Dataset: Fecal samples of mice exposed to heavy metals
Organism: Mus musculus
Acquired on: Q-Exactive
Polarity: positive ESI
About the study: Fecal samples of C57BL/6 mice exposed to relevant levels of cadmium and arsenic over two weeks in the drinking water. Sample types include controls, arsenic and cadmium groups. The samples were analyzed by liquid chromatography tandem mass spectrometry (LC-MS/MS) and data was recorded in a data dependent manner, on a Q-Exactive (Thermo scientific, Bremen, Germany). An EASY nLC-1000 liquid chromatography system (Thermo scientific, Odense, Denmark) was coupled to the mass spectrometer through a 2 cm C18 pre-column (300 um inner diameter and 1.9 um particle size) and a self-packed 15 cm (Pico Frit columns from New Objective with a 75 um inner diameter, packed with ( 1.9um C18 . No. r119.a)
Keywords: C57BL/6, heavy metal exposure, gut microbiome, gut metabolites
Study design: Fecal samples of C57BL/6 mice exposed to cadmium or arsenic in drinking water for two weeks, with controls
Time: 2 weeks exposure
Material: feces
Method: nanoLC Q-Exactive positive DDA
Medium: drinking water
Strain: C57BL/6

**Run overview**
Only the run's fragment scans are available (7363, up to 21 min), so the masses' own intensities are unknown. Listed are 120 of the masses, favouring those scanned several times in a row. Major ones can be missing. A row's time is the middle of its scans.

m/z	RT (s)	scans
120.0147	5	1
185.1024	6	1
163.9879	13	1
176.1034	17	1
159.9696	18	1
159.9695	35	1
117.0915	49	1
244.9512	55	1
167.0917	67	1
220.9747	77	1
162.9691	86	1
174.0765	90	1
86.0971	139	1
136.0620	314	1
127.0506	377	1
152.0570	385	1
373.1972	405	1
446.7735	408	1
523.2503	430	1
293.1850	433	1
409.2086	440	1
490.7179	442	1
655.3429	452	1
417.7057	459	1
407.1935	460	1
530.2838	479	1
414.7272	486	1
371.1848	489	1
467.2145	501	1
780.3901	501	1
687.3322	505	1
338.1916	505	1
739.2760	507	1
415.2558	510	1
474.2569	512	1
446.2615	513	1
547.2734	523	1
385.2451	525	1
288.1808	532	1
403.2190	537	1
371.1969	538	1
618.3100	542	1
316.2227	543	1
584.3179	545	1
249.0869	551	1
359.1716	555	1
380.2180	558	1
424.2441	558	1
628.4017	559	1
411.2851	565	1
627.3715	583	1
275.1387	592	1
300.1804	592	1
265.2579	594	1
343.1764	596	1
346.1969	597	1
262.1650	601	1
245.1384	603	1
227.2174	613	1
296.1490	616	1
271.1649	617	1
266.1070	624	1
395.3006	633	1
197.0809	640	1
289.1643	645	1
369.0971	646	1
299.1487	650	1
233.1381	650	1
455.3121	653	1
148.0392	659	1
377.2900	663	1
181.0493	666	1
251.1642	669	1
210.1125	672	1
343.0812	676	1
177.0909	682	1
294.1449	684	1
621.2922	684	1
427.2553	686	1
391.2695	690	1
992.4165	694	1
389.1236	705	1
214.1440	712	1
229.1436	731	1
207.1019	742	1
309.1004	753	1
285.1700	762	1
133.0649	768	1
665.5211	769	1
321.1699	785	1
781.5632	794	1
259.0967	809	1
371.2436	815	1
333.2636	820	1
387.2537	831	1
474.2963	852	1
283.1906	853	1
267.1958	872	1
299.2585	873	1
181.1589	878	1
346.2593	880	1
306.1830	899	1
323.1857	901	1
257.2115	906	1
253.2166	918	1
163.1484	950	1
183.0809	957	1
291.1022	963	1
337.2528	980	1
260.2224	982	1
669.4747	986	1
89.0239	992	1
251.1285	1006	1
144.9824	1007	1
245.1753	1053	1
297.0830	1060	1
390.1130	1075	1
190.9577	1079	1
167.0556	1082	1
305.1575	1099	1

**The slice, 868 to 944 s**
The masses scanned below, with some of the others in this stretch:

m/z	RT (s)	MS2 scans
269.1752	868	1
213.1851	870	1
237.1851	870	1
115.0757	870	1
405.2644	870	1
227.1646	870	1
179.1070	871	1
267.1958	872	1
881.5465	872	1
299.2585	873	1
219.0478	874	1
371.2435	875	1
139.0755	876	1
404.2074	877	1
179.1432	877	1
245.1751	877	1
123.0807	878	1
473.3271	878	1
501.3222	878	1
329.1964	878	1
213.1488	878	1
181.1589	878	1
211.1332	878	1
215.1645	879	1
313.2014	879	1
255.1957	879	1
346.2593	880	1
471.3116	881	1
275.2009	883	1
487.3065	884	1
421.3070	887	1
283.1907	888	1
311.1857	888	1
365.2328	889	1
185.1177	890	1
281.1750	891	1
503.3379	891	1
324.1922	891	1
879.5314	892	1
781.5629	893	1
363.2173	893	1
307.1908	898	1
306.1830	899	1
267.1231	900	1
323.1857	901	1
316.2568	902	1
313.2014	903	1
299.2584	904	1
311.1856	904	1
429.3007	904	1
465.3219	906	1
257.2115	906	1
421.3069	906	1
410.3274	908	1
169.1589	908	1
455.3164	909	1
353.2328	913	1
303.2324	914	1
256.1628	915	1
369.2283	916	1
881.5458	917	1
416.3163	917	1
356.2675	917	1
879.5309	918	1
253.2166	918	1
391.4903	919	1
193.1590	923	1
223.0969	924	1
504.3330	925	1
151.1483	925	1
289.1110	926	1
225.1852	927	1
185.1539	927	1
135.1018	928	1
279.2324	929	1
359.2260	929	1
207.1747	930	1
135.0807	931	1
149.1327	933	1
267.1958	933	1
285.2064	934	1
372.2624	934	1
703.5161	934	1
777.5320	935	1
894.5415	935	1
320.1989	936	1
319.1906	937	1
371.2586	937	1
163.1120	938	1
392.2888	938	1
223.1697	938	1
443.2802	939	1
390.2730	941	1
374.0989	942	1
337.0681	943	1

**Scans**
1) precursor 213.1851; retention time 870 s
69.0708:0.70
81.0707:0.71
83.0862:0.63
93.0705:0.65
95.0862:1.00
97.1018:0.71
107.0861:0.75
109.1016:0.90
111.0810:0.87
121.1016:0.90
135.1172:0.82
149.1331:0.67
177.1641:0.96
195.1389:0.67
C13H25O2+; most likely C13H24O2 as [M+H]+. No structure assigned.

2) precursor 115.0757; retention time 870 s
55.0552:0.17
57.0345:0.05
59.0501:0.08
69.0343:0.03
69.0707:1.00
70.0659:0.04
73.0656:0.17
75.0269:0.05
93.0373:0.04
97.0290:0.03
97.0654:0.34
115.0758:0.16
Ion formula C6H11O2+; adduct and structure open. Class: Lactones.

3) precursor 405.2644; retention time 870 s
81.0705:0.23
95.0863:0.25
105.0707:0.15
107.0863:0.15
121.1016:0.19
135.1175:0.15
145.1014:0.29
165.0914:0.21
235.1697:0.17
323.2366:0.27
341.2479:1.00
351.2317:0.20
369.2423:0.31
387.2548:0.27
C24H37O5+; most likely C24H36O5 as [M+H]+. No structure assigned. Class: Steroids and steroid derivatives.
Candidates for C24H36O5 [M+H]+, with the chance of each: 6,7-diketolithocholic acid, CC(CCC(=O)O)C1CCC2C3C(=O)C(=O)C4CC(O)CCC4(C)C3CCC12C (0.05); CC(CCC(=O)O)C1CCC2C3CCC4CC(O)C(=O)C(=O)C4(C)C3CCC12C (0.04); 2beta,3beta-Dihydroxy-6-oxo-5alpha-chol-7-en-24-oic acid, CC(CCC(=O)O)C1CCC2C3=CC(=O)C4CC(O)C(O)CC4(C)C3CCC21C (0.04); not listed (0.87)

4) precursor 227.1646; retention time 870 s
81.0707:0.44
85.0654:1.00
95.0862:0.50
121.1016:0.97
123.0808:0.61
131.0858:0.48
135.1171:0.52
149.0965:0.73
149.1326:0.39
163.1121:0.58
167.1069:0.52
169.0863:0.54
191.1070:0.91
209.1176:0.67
C13H23O3+; most likely C13H22O3 as [M+H]+. No structure assigned.

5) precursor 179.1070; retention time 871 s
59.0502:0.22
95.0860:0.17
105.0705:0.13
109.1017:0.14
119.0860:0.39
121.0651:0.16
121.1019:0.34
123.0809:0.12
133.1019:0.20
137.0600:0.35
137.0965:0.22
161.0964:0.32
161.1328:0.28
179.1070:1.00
Ion formula C11H15O2+; adduct and structure open.

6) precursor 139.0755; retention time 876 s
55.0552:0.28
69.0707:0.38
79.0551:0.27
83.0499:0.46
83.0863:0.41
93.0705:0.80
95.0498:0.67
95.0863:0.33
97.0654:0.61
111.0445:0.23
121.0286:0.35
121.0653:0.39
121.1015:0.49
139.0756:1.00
Ion formula C8H11O2+; adduct and structure open.

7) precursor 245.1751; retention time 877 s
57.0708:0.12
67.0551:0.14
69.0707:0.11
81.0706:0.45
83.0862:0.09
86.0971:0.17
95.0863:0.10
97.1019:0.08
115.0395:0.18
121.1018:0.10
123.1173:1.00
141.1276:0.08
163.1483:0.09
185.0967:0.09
Fragments with one fitting formula: 123.1173 C9H15+, 115.0395 C5H7O3+, 86.0971 C5H12N+, 81.0706 C6H9+, 67.0551 C5H7+. Possible markers: 86.0971 (leucine or isoleucine immonium).

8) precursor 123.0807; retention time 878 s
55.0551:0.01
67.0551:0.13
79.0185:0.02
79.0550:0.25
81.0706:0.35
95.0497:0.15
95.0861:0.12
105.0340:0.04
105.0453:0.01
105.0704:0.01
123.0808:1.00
Ion formula C8H11O+; adduct and structure open.

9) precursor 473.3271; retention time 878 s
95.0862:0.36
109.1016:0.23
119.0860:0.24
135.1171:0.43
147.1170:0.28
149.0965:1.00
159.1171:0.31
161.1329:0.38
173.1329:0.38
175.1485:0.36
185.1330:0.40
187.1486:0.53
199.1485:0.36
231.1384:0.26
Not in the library, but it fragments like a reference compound (C=C(C)C1CCC2(C(=O)O)CCC3(C)C(CCC4C5(C)CCC(=O)C(C)(C)C5C(O)CC43C)C12) offset by +1.9793 = +O -CH2. That gives C29H44O5 ([M+H]+). Treat the relationship as a lead only.

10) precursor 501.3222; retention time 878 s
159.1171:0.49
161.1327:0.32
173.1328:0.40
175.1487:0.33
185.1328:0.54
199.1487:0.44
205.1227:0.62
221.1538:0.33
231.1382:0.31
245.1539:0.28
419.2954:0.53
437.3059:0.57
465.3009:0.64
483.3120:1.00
C30H45O6+; most likely C30H44O6 as [M+H]+. No structure assigned.
Candidates for C30H44O6 [M+H]+, with the chance of each: CC1=C(C)C2C3=CCC4C5(C)CC(O)C(O)C(C)(C(=O)O)C5CCC4(C)C3(C)CCC2C(C(=O)O)C1 (0.07); Diospyric acid a, C=C1CCC2(C(=O)O)CCC3(C)C(=CCC4C5(C)CCC(O)C(C)(C(=O)O)C5CCC43C)C2C1(C)O (0.05); 3,19-Dihydroxy-6,23-dioxo-12-ursen-28-oic acid, CC1CCC2(C(=O)O)CCC3(C)C(=CCC4C5(C)CCC(O)C(C)(C=O)C5C(=O)CC43C)C2C1(C)O (0.04); not listed (0.84)

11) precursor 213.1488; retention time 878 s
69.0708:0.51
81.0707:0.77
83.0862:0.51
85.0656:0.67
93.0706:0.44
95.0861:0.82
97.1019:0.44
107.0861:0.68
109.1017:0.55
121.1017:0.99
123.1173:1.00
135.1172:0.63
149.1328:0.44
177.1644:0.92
Ion formula C12H21O3+; adduct and structure open.

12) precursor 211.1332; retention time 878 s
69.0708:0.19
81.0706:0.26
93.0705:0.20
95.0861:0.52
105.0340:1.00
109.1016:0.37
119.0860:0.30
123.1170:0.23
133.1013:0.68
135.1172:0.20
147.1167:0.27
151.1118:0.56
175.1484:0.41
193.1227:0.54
C12H19O3+; most likely C12H18O3 as [M+H]+. No structure assigned.

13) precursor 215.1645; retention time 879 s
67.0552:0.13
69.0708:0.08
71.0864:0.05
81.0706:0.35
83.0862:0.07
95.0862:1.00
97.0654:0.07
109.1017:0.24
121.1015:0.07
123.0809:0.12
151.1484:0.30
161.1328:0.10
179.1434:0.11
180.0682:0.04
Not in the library, but it fragments like 3-Hydroxydecanoic acid (CCCCCCCC(O)CC(=O)O) offset by +26.0157 = +C2H2. That gives C12H22O3 ([M+H]+). Likely change: C2H2 more (two carbons and a double bond). The formula is firmer than the structure.

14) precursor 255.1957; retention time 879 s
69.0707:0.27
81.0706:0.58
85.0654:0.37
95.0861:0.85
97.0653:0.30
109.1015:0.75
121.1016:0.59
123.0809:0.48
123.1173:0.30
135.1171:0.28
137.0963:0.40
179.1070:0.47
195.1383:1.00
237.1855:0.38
C15H27O3+; most likely C15H26O3 as [M+H]+. No structure assigned.
Candidates for C15H26O3 [M+H]+, with the chance of each: 6-Acetoxydihydrotheaspirane, CC(=O)OC1(C)CCCC(C)(C)C12CCC(C)O2 (0.40); Phellinulin N, C=C1CCC(O)C(C)(C)C1CCC(C)CC(=O)O (0.03); not listed (0.57)

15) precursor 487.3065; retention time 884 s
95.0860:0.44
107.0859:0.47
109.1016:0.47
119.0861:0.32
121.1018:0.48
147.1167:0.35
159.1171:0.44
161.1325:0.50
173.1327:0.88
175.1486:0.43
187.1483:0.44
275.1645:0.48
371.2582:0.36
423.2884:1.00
Ion formula probably C29H43O6+.

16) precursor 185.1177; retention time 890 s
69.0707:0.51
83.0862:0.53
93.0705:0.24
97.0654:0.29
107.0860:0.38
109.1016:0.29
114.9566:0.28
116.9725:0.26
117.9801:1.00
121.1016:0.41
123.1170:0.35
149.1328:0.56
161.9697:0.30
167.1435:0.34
Neutral losses: CH2O2 + H2O to 121.1016. C10H17O3+; most likely C10H16O3 as [M+H]+. No structure assigned.

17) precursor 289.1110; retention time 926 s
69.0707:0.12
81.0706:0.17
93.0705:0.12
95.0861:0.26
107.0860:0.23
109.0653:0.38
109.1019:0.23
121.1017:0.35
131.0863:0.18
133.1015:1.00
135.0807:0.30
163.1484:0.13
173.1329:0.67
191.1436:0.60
Ion formula probably C13H21O5S+.

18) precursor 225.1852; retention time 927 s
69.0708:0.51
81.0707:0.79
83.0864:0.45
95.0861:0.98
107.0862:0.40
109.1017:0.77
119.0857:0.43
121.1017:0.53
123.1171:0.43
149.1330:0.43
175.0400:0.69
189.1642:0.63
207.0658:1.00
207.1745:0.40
Neutral losses: H2O to 207.1745, 2 H2O to 189.1642. Ion formula C14H25O2+; adduct and structure open.

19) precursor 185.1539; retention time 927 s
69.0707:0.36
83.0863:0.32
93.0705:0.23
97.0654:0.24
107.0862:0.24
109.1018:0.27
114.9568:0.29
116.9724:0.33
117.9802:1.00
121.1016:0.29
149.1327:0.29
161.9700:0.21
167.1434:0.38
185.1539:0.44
Neutral losses: H2O to 167.1434, 2 H2O to 149.1327. C11H21O2+; most likely C11H20O2 as [M+H]+. No structure assigned.

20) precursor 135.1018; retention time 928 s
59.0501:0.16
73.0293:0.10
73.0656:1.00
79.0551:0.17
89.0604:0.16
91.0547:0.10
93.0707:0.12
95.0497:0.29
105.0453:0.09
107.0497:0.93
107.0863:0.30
Neutral losses: C2H6O to 89.0604. Likely 2-(2-Ethoxyethoxy)ethanol, CCOCCOCCO (C6H14O3, [M+H]+).

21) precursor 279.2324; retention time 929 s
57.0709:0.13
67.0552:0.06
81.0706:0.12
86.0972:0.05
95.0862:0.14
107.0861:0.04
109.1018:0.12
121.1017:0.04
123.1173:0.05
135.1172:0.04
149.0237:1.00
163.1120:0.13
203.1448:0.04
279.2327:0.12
Ion formula C18H31O2+; adduct and structure open. Much of the strong signal is not assigned to this ion.

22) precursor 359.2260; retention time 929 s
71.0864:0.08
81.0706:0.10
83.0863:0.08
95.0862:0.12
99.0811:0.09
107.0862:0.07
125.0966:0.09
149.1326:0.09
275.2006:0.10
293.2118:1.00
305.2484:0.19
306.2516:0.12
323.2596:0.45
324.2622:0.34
Ion formula probably C18H32NO6+. What was isolated is the M+1 isotope of that ion.

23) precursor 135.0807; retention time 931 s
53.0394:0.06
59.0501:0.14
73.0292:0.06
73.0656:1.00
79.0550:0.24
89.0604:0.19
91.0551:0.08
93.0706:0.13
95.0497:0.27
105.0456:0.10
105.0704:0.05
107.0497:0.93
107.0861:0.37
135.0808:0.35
Neutral losses: CO to 107.0861, C2H4 to 107.0497, C2H2O to 93.0706. Ion formula C9H11O+; adduct and structure open.

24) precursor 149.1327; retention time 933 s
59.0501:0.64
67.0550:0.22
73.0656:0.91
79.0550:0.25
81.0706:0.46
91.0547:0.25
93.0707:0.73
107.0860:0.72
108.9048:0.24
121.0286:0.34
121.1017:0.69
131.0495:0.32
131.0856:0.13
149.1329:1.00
Neutral losses: C2H4 to 121.1017, C3H6 to 107.0860, C4H8 to 93.0707, C5H8 to 81.0706. Ion formula C11H17+; adduct and structure open.
Candidates for C11H18O [M+H-H2O]+, with the chance of each: Nopol, CC1(C)C2CC=C(CCO)C1C2 (0.08); 3-[(1S)-4-methylcyclohex-3-en-1-yl]but-2-en-1-ol, CC1=CCC(C(C)=CCO)CC1 (0.05); not listed (0.87)

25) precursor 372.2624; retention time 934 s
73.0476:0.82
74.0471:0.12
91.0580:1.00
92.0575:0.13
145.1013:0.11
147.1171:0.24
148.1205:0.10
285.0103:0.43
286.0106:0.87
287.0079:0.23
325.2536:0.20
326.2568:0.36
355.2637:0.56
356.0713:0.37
Neutral losses: CH2O2 to 326.2568. Ion formula probably C24H35O3+. What was isolated is the M+1 isotope of that ion.

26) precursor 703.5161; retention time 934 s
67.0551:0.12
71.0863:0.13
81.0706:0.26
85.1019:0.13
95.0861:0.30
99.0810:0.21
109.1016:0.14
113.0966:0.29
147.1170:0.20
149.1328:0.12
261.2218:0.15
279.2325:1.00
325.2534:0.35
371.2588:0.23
Fragments with one fitting formula: 147.1170 C11H15+, 113.0966 C7H13O+, 99.0810 C6H11O+, 95.0861 C7H11+, 81.0706 C6H9+. Tentative formulas, best first: C42H71O8+ 0.80. The first would be C42H70O8 as [M+H]+.

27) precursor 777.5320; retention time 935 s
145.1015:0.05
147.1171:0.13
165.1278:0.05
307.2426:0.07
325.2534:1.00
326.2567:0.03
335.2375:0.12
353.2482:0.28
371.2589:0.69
Ion formula probably C48H73O8+.

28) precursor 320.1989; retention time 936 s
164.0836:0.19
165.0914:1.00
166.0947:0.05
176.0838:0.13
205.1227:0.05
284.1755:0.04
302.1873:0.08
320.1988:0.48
Tentative formulas, best first: C15H31NO4P+ 0.88. The first would be C15H30NO4P as [M+H]+.

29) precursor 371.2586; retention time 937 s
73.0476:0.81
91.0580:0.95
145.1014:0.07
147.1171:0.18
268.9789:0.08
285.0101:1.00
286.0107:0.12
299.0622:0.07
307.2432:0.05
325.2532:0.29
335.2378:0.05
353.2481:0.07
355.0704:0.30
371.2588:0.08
Likely siloxane background ion.

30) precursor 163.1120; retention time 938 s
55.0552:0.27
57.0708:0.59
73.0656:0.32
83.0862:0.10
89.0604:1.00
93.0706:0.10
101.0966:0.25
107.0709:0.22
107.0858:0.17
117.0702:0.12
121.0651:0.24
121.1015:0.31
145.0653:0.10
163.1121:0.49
Neutral losses: C2H2O to 121.1015, C3H6 to 121.0651, C2H6O to 117.0702. Ion formula C11H15O+; adduct and structure open.

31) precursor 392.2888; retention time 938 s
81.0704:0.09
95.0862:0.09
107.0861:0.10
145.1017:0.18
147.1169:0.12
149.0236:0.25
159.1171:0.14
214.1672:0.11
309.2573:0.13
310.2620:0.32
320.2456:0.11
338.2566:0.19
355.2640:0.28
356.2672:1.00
Ion formula C24H39O4+; adduct and structure open. What was isolated is the M+1 isotope of that ion.

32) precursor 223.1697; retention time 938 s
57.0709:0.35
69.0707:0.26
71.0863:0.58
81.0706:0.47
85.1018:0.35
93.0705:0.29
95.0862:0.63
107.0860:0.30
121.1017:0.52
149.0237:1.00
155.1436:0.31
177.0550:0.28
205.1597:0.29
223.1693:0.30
Neutral losses: H2O to 205.1597. Ion formula C14H23O2+; adduct and structure open.

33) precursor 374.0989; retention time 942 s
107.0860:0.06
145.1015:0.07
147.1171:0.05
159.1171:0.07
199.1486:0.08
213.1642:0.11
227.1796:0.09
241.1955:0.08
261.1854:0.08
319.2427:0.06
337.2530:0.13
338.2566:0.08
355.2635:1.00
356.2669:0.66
Fragments with one fitting formula: 159.1171 C12H15+, 147.1171 C11H15+, 145.1015 C11H13+, 107.0860 C8H11+.

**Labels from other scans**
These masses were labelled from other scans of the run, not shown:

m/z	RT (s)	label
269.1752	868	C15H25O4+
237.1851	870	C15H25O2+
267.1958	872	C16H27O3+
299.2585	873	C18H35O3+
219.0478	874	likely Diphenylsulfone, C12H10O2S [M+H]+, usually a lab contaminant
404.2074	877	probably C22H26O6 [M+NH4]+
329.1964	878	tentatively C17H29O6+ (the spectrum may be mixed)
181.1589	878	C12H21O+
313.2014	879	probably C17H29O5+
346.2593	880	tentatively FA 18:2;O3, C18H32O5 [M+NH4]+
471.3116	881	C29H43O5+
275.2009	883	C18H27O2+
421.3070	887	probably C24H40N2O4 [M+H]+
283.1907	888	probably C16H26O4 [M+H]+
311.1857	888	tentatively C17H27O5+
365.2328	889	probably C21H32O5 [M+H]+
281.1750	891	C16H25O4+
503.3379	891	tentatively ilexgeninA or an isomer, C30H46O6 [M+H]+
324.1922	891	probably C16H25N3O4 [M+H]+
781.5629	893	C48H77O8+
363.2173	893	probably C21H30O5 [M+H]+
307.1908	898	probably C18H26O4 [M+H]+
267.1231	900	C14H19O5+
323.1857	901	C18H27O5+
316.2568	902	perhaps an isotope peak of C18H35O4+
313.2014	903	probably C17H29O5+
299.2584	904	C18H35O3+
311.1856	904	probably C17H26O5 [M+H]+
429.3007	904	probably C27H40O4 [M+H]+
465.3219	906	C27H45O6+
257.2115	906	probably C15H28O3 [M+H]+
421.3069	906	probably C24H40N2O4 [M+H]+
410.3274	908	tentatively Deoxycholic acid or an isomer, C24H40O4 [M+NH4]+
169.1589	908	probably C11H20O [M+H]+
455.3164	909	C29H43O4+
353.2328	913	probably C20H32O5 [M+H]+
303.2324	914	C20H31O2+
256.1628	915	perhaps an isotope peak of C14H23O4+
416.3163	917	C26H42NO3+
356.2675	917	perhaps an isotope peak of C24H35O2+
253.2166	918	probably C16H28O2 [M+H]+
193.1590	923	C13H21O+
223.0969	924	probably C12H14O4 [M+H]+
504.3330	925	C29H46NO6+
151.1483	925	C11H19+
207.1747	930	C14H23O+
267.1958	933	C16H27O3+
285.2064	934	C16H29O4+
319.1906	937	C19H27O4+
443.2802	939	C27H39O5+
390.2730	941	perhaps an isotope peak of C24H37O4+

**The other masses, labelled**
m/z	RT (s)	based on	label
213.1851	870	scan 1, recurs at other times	probably C13H24O2 [M+H]+ (perhaps background, or a peak's tail)
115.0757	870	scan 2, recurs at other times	C6H11O2+ (perhaps background, or a peak's tail)
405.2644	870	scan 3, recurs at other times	probably C24H36O5 [M+H]+ (perhaps background, or a peak's tail)
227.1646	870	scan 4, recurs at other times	probably C13H22O3 [M+H]+ (perhaps background, or a peak's tail)
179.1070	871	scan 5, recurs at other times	C11H15O2+ (perhaps background, or a peak's tail)
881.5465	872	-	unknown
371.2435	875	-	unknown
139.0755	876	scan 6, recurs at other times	C8H11O2+ (perhaps background, or a peak's tail)
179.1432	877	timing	probably [M+H-2H2O]+ of the molecule that gives 215.1645 (C12H22O3)
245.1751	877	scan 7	unknown
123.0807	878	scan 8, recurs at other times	C8H11O+ (perhaps background, or a peak's tail)
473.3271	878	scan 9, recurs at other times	probably C29H44O5 [M+H]+ (perhaps background, or a peak's tail)
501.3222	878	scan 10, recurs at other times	probably C30H44O6 [M+H]+ (perhaps background, or a peak's tail)
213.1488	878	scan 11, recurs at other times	C12H21O3+ (perhaps background, or a peak's tail)
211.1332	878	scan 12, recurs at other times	probably C12H18O3 [M+H]+ (perhaps background, or a peak's tail)
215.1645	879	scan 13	probably C12H22O3 [M+H]+
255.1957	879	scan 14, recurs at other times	probably C15H26O3 [M+H]+ (perhaps background, or a peak's tail)
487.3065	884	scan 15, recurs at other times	tentatively C29H43O6+ (perhaps background, or a peak's tail)
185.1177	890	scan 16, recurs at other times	probably C10H16O3 [M+H]+ (perhaps background, or a peak's tail)
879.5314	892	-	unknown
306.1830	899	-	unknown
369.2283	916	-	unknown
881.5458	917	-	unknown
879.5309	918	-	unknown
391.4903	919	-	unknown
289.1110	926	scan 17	tentatively C13H21O5S+
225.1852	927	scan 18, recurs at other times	C14H25O2+ (perhaps background, or a peak's tail)
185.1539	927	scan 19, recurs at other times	probably C11H20O2 [M+H]+ (perhaps background, or a peak's tail)
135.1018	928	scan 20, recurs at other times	likely 2-(2-Ethoxyethoxy)ethanol, C6H14O3 [M+H]+, usually a lab contaminant (perhaps background, or a peak's tail)
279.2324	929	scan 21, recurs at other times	probably C18H31O2+ (the spectrum may be mixed) (perhaps background, or a peak's tail)
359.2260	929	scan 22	perhaps an isotope peak of C18H32NO6+
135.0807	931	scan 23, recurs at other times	C9H11O+ (perhaps background, or a peak's tail)
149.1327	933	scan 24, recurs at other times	C11H17+ (perhaps background, or a peak's tail)
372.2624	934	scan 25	perhaps an isotope peak of C24H35O3+
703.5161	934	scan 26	unknown
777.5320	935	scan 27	tentatively C48H73O8+
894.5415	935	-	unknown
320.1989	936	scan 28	unknown
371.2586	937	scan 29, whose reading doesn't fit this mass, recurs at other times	unknown (perhaps background, or a peak's tail)
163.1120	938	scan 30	C11H15O+
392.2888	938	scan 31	perhaps an isotope peak of C24H39O4+
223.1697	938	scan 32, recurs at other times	C14H23O2+ (perhaps background, or a peak's tail)
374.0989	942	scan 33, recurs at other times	unknown (perhaps background, or a peak's tail)
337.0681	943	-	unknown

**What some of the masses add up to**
- At 879 s, 2 masses probably come from one molecule, C12H22O3: 215.1645 [M+H]+ and 179.1432 [M+H-2H2O]+.